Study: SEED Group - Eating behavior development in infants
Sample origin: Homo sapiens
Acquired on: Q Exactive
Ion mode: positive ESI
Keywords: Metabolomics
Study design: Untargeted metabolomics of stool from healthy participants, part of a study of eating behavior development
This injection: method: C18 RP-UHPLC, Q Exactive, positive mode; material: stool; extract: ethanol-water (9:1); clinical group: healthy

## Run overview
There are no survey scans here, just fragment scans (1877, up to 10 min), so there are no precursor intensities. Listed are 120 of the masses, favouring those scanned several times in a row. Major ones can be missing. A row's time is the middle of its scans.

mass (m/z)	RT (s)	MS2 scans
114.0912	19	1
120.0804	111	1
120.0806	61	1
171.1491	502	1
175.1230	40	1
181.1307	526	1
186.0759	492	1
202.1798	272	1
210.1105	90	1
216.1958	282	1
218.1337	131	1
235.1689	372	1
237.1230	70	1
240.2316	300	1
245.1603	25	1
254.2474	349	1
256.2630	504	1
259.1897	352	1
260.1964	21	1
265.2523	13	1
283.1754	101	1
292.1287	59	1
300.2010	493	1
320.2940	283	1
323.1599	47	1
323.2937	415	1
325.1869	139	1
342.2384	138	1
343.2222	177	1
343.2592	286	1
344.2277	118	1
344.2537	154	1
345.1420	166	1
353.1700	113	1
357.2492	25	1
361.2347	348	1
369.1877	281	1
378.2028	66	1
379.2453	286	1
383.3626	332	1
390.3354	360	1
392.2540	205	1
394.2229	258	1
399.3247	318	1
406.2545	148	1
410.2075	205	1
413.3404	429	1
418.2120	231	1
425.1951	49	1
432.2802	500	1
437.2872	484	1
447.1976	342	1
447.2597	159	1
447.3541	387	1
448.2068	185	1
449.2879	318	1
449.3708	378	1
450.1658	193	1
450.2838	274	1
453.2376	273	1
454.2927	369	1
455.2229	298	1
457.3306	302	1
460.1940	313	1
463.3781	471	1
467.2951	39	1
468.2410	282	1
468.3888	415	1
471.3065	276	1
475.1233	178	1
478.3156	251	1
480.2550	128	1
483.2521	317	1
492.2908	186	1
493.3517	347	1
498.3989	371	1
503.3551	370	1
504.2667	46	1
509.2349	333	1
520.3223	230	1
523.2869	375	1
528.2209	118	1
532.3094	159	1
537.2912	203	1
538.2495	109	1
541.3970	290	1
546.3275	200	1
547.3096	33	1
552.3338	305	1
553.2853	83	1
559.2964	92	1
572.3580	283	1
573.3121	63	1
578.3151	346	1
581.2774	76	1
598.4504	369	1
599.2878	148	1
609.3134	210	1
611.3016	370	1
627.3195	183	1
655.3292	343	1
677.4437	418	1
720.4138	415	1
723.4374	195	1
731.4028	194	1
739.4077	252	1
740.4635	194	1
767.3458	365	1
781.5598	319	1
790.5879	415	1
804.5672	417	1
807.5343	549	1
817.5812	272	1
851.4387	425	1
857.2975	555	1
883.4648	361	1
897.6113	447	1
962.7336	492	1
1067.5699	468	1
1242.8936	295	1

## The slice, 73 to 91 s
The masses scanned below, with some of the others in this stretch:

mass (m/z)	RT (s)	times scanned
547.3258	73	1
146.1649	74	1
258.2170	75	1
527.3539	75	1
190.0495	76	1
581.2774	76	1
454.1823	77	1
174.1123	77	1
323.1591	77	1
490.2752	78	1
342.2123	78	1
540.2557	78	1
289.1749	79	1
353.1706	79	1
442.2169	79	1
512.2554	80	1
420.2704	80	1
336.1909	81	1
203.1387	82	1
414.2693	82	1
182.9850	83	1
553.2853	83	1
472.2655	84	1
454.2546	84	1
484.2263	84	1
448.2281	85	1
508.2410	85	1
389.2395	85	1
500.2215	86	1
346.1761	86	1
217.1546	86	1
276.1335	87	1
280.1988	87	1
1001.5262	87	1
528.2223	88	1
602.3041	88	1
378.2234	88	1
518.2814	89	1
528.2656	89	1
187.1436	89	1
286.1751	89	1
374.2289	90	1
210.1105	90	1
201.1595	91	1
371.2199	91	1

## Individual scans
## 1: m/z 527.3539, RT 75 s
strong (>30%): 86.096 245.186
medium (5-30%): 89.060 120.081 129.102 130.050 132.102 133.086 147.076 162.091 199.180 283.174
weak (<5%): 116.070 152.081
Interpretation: By mass alone: 147.076 C5H11N2O3+, 130.050 C5H8NO3+, 120.081 C8H10N+, 89.060 C4H9O2+, 86.096 C5H12N+. Often a marker: 86.096 (leucine or isoleucine immonium); isomers are possible. Tentative formulas, best first: C25H47N6O6+, score 0.15.

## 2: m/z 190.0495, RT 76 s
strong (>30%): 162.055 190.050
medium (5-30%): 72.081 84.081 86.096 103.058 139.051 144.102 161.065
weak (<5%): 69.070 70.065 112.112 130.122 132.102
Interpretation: C10H8NO3+; most likely C10H7NO3 as [M+H]+. No structure assigned.

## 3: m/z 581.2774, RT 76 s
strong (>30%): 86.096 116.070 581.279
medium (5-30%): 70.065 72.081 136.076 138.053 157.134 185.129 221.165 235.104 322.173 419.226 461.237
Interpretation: Mass differences fit C6H10O5 to 419.226. Fragment formulas: 157.134 C8H17N2O+, 116.070 C5H10NO2+, 86.096 C5H12N+. C25H42N4NaO10+; most likely C25H42N4O10 as [M+Na]+. No structure assigned.

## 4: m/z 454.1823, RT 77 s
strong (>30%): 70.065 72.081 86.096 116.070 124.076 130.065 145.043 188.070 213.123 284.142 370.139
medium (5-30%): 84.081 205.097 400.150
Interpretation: Mass differences fit 3 H2O to 400.150. C20H28N3O9+; most likely C20H27N3O9 as [M+H]+. No structure assigned. A better scan would help confirm this.
Chance of each structure for C20H27N3O9 [M+H]+:
- O=C(O)C(Cc1c[nH]c2ccccc12)NC(=O)C(CO)NCC(=O)C(O)C(O)C(O)CO (in silico) (0.09)
- O=C(O)C(Cc1c[nH]c2ccccc12)NC(=O)C(CO)NCC1(O)OC(CO)C(O)C1O (in silico) (0.03)
- other (0.88)

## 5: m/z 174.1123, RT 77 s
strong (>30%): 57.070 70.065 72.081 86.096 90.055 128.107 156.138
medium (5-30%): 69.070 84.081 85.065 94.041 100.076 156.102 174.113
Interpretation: Assigned product ions: 90.055 C3H8NO2+, 86.096 C5H12N+. C8H16NO3+; most likely C8H15NO3 as [M+H]+. No structure assigned. Likely class: Carboxylic acids and derivatives.
Chance of each structure for C8H15NO3 [M+H]+:
- 2-(propanoylamino)pentanoic acid, CCCC(NC(=O)CC)C(=O)O (0.08)
- isovalerylalanine, CC(C)CC(=O)NC(C)C(=O)O (0.05)
- other (0.87)

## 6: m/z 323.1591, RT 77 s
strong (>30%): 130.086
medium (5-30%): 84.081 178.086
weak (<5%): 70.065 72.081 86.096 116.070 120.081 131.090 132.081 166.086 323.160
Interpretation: Fragment formulas: 130.086 C6H12NO2+, 84.081 C5H10N+. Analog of H-Leu-Phe-OH (CC(C)CC(N)C(=O)NC(Cc1ccccc1)C(=O)O); mass difference +43.9898, +CO2. Likely C16H22N2O5, observed as [M+H]+. The formula is firmer than the structure.

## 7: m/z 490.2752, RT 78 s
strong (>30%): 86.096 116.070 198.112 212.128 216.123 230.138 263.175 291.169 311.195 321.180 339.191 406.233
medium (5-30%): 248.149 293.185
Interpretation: Fragment formulas: 311.195 C16H27N2O4+, 263.175 C15H23N2O2+, 230.138 C11H20NO4+, 216.123 C10H18NO4+, 198.112 C10H16NO3+, 116.070 C5H10NO2+. C22H40N3O9+; most likely C22H39N3O9 as [M+H]+. No structure assigned.

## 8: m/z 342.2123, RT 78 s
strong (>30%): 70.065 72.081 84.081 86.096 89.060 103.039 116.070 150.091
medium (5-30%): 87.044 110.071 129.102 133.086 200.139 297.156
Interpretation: Mass differences fit C2H7N to 297.156. Ion formula probably C14H32NO8+. A better scan would help confirm this.

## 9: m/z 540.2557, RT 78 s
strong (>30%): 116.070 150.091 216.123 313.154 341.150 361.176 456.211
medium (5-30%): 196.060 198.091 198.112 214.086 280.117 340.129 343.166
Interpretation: Assigned product ions: 313.154 C18H21N2O3+, 216.123 C10H18NO4+, 116.070 C5H10NO2+. C25H38N3O10+; most likely C25H37N3O10 as [M+H]+. No structure assigned. Likely class: Carboxylic acids and derivatives.
Chance of each structure for C25H37N3O10 [M+H]+:
- CC(C)C(NCC(=O)C(O)C(O)C(O)CO)C(=O)NC(Cc1ccc(O)cc1)C(=O)N1CCCC1C(=O)O (in silico) (0.11)
- CC(C)C(NC(=O)C(Cc1ccc(O)cc1)NCC(=O)C(O)C(O)C(O)CO)C(=O)N1CCCC1C(=O)O (in silico) (0.06)
- other (0.83)

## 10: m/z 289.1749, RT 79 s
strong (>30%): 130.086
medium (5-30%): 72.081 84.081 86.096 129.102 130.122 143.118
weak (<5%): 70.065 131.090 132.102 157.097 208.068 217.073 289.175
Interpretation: Assigned ions: 130.086 C6H12NO2+, 84.081 C5H10N+. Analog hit: ValylIsoleucine | CCC(C)C(NC(=O)C(N)C(C)C)C(=O)O | [M+H]+ | delta +58.0055 | +C2H2O2. That gives C13H24N2O5 ([M+H]+). The formula is firmer than the structure.

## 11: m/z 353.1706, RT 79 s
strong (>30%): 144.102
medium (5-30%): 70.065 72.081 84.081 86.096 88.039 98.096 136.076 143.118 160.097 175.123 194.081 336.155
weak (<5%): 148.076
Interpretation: Fragments: 194.081 C10H12NO3+, 144.102 C7H14NO2+. C17H25N2O6+; most likely C17H24N2O6 as [M+H]+. No structure assigned. Likely class: Carboxylic acids and derivatives.

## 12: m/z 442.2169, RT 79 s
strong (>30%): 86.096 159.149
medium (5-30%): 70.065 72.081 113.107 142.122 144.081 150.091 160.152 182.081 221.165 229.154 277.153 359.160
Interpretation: By mass alone: 159.149 C8H19N2O+, 113.107 C6H13N2+, 86.096 C5H12N+, 72.081 C4H10N+, 70.065 C4H8N+. Often a marker: 86.096 (leucine or isoleucine immonium), 70.065 (proline immonium); isomers are possible. Tentative formulas, best first: C20H32N3O8+, score 0.25.

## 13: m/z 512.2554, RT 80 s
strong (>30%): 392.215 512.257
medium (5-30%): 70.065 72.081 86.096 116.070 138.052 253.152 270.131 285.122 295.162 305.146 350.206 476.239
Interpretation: Elutes with scan 7, and the two masses fit one molecule, C22H39N3O9, as [M+H]+ there and [M+Na]+ here. The ion is then C22H39N3NaO9+.

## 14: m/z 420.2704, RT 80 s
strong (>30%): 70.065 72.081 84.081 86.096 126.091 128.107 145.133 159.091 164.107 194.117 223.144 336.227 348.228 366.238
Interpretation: Mass differences fit 3 H2O to 366.238. By mass alone: 159.091 C10H11N2+, 145.133 C7H17N2O+, 86.096 C5H12N+, 84.081 C5H10N+, 72.081 C4H10N+. Often a marker: 159.091 (tryptophan immonium), 86.096 (leucine or isoleucine immonium), 84.081 (lysine or pipecolate immonium); isomers are possible. Tentative formulas, best first: C19H38N3O7+, score 0.09.

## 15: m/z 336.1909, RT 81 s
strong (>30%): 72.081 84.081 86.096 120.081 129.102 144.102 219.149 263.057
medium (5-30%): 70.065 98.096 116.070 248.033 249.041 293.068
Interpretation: Fragment formulas: 219.149 C13H19N2O+, 144.102 C7H14NO2+, 129.102 C6H13N2O+, 120.081 C8H10N+, 86.096 C5H12N+, 72.081 C4H10N+. C17H26N3O4+; most likely C17H25N3O4 as [M+H]+. No structure assigned.
Chance of each structure for C17H25N3O4 [M+H]+:
- Phe-Val-Ala, CC(NC(=O)C(NC(=O)C(N)Cc1ccccc1)C(C)C)C(=O)O (0.07)
- CC(=O)NC(Cc1ccccc1)C(=O)NC(CCCCN)C(=O)O (0.03)
- other (0.90)

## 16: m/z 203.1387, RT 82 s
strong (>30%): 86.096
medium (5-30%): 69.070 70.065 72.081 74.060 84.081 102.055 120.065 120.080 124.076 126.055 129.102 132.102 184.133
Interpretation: Composition C9H19N2O3+; not identified further.

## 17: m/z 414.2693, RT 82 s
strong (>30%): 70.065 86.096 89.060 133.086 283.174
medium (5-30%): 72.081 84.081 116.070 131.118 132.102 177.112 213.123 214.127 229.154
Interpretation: By mass alone: 133.086 C6H13O3+, 116.070 C5H10NO2+, 89.060 C4H9O2+, 86.096 C5H12N+, 70.065 C4H8N+. Often a marker: 133.086 (polyethylene glycol unit), 89.060 (polyethylene glycol unit), 86.096 (leucine or isoleucine immonium); isomers are possible. Tentative formulas, best first: C18H40NO9+, score 0.44.

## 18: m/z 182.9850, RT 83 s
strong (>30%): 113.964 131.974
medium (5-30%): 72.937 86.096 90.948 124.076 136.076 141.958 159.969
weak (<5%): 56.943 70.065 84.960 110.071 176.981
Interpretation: Reads as inorganic or metal-containing ion.

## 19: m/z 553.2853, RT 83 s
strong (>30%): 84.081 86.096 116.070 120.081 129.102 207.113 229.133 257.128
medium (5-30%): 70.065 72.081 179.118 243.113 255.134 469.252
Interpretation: C26H41N4O9+; most likely C26H40N4O9 as [M+H]+. No structure assigned. Likely class: Carboxylic acids and derivatives.
Chance of each structure for C26H40N4O9 [M+H]+:
- NCCCCC(NCC(=O)C(O)C(O)C(O)CO)C(=O)NC(Cc1ccccc1)C(=O)N1CCCC1C(=O)O (in silico) (0.13)
- NC(CCCCNCC(=O)C(O)C(O)C(O)CO)C(=O)NC(Cc1ccccc1)C(=O)N1CCCC1C(=O)O (in silico) (0.03)
- other (0.84)

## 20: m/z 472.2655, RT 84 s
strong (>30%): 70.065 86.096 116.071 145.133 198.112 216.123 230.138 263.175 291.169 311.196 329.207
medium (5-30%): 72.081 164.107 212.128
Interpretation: By mass alone: 145.133 C7H17N2O+, 116.071 C5H10NO2+, 86.096 C5H12N+, 72.081 C4H10N+, 70.065 C4H8N+. Often a marker: 86.096 (leucine or isoleucine immonium), 70.065 (proline immonium); isomers are possible. Tentative formulas, best first: C22H38N3O8+, score 0.11.

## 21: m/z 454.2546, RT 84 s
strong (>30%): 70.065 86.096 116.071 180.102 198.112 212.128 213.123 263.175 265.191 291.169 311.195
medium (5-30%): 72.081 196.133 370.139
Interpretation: By mass alone: 116.071 C5H10NO2+, 86.096 C5H12N+, 72.081 C4H10N+, 70.065 C4H8N+. Often a marker: 86.096 (leucine or isoleucine immonium), 70.065 (proline immonium); isomers are possible. Tentative formulas, best first: C22H36N3O7+, score 0.19.

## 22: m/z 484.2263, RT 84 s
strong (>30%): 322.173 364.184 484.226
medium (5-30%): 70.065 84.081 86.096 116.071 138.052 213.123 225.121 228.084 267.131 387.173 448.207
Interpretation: Mass differences fit 2 H2O to 448.207, C6H10O5 to 322.173. Fragments: 364.184 C16H27N3NaO5+, 322.173 C14H25N3NaO4+. C20H35N3NaO9+; most likely C20H35N3O9 as [M+Na]+. No structure assigned.
Chance of each structure for C20H35N3O9 [M+Na]+:
- CC(C)CC(NC(=O)C(C)NCC(=O)C(O)C(O)C(O)CO)C(=O)N1CCCC1C(=O)O (in silico) (0.11)
- other (0.89)

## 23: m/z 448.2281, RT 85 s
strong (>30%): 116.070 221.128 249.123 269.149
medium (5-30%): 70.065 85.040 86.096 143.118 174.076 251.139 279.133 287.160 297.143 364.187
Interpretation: Peaks explained: 364.187 C18H26N3O5+, 269.149 C13H21N2O4+, 221.128 C12H17N2O2+, 116.070 C5H10NO2+. C19H34N3O9+; most likely C19H33N3O9 as [M+H]+. No structure assigned.
Chance of each structure for C19H33N3O9 [M+H]+:
- CC(C)CC(NC(=O)CNCC(=O)C(O)C(O)C(O)CO)C(=O)N1CCCC1C(=O)O (in silico) (0.12)
- CCC(C)C(NC(=O)CNCC(=O)C(O)C(O)C(O)CO)C(=O)N1CCCC1C(=O)O (in silico) (0.05)
- other (0.83)

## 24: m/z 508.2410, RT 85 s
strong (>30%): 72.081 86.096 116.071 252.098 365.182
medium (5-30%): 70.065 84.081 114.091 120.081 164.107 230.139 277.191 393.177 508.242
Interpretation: By mass alone: 164.107 C10H14NO+, 116.071 C5H10NO2+, 86.096 C5H12N+, 72.081 C4H10N+, 70.065 C4H8N+. Often a marker: 86.096 (leucine or isoleucine immonium), 70.065 (proline immonium); isomers are possible.

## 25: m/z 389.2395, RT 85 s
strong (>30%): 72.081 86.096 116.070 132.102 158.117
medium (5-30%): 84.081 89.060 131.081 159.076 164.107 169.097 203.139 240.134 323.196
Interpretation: Peaks explained: 158.117 C8H16NO2+, 132.102 C6H14NO2+, 86.096 C5H12N+, 72.081 C4H10N+. Ion formula probably C17H33N4O6+.

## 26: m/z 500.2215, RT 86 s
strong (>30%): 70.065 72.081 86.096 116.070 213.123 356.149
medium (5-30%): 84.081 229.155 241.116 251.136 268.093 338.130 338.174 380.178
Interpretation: By mass alone: 116.070 C5H10NO2+, 86.096 C5H12N+, 84.081 C5H10N+, 72.081 C4H10N+, 70.065 C4H8N+. Often a marker: 86.096 (leucine or isoleucine immonium), 84.081 (lysine or pipecolate immonium), 70.065 (proline immonium); isomers are possible.

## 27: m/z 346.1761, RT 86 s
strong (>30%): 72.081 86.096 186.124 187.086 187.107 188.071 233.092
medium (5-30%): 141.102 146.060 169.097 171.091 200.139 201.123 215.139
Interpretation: Assigned ions: 187.086 C11H11N2O+, 86.096 C5H12N+. C18H24N3O4+; most likely C18H23N3O4 as [M+H]+. No structure assigned.

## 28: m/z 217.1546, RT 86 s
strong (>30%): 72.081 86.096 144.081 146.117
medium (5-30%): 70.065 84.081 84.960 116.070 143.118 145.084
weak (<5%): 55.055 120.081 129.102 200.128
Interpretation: Fragments: 146.117 C7H16NO2+, 86.096 C5H12N+, 72.081 C4H10N+. C10H21N2O3+; most likely C10H20N2O3 as [M+H]+. No structure assigned. Likely class: Carboxylic acids and derivatives.

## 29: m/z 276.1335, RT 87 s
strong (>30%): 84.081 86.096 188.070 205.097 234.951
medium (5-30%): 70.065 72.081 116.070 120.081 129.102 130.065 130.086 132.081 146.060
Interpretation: Assigned product ions: 188.070 C11H10NO2+, 86.096 C5H12N+. Likely Alanyl-tryptophan, CC(N)C(=O)NC(Cc1c[nH]c2ccccc12)C(=O)O or a close isomer (C14H17N3O3, [M+H]+). Likely class: Carboxylic acids and derivatives.

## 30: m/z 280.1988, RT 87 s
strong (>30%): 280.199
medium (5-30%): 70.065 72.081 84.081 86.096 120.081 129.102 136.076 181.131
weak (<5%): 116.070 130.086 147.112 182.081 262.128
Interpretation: By mass alone: 129.102 C6H13N2O+, 86.096 C5H12N+, 84.081 C5H10N+, 72.081 C4H10N+, 70.065 C4H8N+. Often a marker: 86.096 (leucine or isoleucine immonium), 84.081 (lysine or pipecolate immonium), 70.065 (proline immonium); isomers are possible.

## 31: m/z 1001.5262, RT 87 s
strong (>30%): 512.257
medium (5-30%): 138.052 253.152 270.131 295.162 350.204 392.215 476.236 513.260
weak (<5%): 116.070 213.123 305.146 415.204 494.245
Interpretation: Ion formula probably C44H78N6NaO18+. This ion alone may not settle the call.

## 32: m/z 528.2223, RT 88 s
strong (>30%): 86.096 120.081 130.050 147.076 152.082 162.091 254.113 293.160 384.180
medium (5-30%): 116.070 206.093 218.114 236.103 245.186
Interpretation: By mass alone: 152.082 C7H10N3O+, 147.076 C5H11N2O3+, 130.050 C5H8NO3+, 120.081 C8H10N+, 86.096 C5H12N+. Often a marker: 120.081 (phenylalanine immonium), 86.096 (leucine or isoleucine immonium); isomers are possible.

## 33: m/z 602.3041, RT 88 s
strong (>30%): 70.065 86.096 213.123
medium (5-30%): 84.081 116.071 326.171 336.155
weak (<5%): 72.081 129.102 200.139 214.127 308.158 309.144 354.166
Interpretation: By mass alone: 116.071 C5H10NO2+, 86.096 C5H12N+, 84.081 C5H10N+, 70.065 C4H8N+. Often a marker: 86.096 (leucine or isoleucine immonium), 70.065 (proline immonium); isomers are possible.

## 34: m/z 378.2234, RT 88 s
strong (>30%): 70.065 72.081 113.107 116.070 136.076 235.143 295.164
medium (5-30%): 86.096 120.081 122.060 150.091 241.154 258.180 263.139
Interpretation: Ion formula probably C16H32N3O7+. This ion alone may not settle the call.

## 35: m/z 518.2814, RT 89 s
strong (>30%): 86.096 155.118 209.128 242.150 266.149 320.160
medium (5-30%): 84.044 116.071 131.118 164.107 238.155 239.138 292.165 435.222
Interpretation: By mass alone: 164.107 C10H14NO+, 155.118 C8H15N2O+, 116.071 C5H10NO2+, 86.096 C5H12N+, 84.044 C4H6NO+. Often a marker: 86.096 (leucine or isoleucine immonium), 84.044 (glutamate or glutamine fragment); isomers are possible. Tentative formulas, best first: C22H40N5O9+, score 0.11.

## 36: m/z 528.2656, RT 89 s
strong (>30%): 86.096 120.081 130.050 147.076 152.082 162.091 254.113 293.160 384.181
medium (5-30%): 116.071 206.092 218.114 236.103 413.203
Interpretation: C23H38N5O9+; most likely C23H37N5O9 as [M+H]+. No structure assigned. A better scan would help confirm this.

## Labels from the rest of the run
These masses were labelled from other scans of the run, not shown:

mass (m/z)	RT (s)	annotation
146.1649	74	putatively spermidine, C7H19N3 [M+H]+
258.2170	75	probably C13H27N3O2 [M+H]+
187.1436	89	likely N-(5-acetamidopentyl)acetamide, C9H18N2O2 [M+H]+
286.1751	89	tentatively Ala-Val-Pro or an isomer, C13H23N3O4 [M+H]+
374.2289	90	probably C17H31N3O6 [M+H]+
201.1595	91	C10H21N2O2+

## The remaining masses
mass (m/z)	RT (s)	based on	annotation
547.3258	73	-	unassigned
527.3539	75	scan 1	unassigned
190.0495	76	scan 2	probably C10H7NO3 [M+H]+
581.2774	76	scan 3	probably C25H42N4O10 [M+Na]+
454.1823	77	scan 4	probably C20H27N3O9 [M+H]+
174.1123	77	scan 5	probably C8H15NO3 [M+H]+
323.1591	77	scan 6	probably C16H22N2O5 [M+H]+
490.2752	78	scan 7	probably C22H39N3O9 [M+H]+
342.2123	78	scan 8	tentatively C14H32NO8+
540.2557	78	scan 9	probably C25H37N3O10 [M+H]+
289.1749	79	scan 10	probably C13H24N2O5 [M+H]+
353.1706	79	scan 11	probably C17H24N2O6 [M+H]+
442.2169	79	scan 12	unassigned
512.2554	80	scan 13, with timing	probably [M+Na]+ of the molecule that gives 490.2752 (C22H39N3O9)
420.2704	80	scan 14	unassigned
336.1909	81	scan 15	probably C17H25N3O4 [M+H]+
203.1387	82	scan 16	C9H19N2O3+
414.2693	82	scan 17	unassigned
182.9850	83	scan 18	probably an inorganic or metal-containing ion
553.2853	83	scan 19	probably C26H40N4O9 [M+H]+
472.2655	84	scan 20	unassigned
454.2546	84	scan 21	unassigned
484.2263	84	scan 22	probably C20H35N3O9 [M+Na]+
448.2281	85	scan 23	probably C19H33N3O9 [M+H]+
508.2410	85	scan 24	unassigned
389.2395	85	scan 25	tentatively C17H33N4O6+
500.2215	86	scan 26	unassigned
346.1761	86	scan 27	probably C18H23N3O4 [M+H]+
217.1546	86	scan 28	probably C10H20N2O3 [M+H]+
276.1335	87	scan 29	likely Alanyl-tryptophan or an isomer, C14H17N3O3 [M+H]+
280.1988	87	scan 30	unassigned
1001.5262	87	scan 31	tentatively C44H78N6NaO18+
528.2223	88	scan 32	unassigned
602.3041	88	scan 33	unassigned
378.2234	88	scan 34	tentatively C16H32N3O7+
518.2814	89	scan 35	unassigned
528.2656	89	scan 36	probably C23H37N5O9 [M+H]+
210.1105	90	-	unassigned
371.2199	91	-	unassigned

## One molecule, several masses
- At 78 s, 2 masses probably come from one molecule, C22H39N3O9: 490.2752 [M+H]+ and 512.2554 [M+Na]+.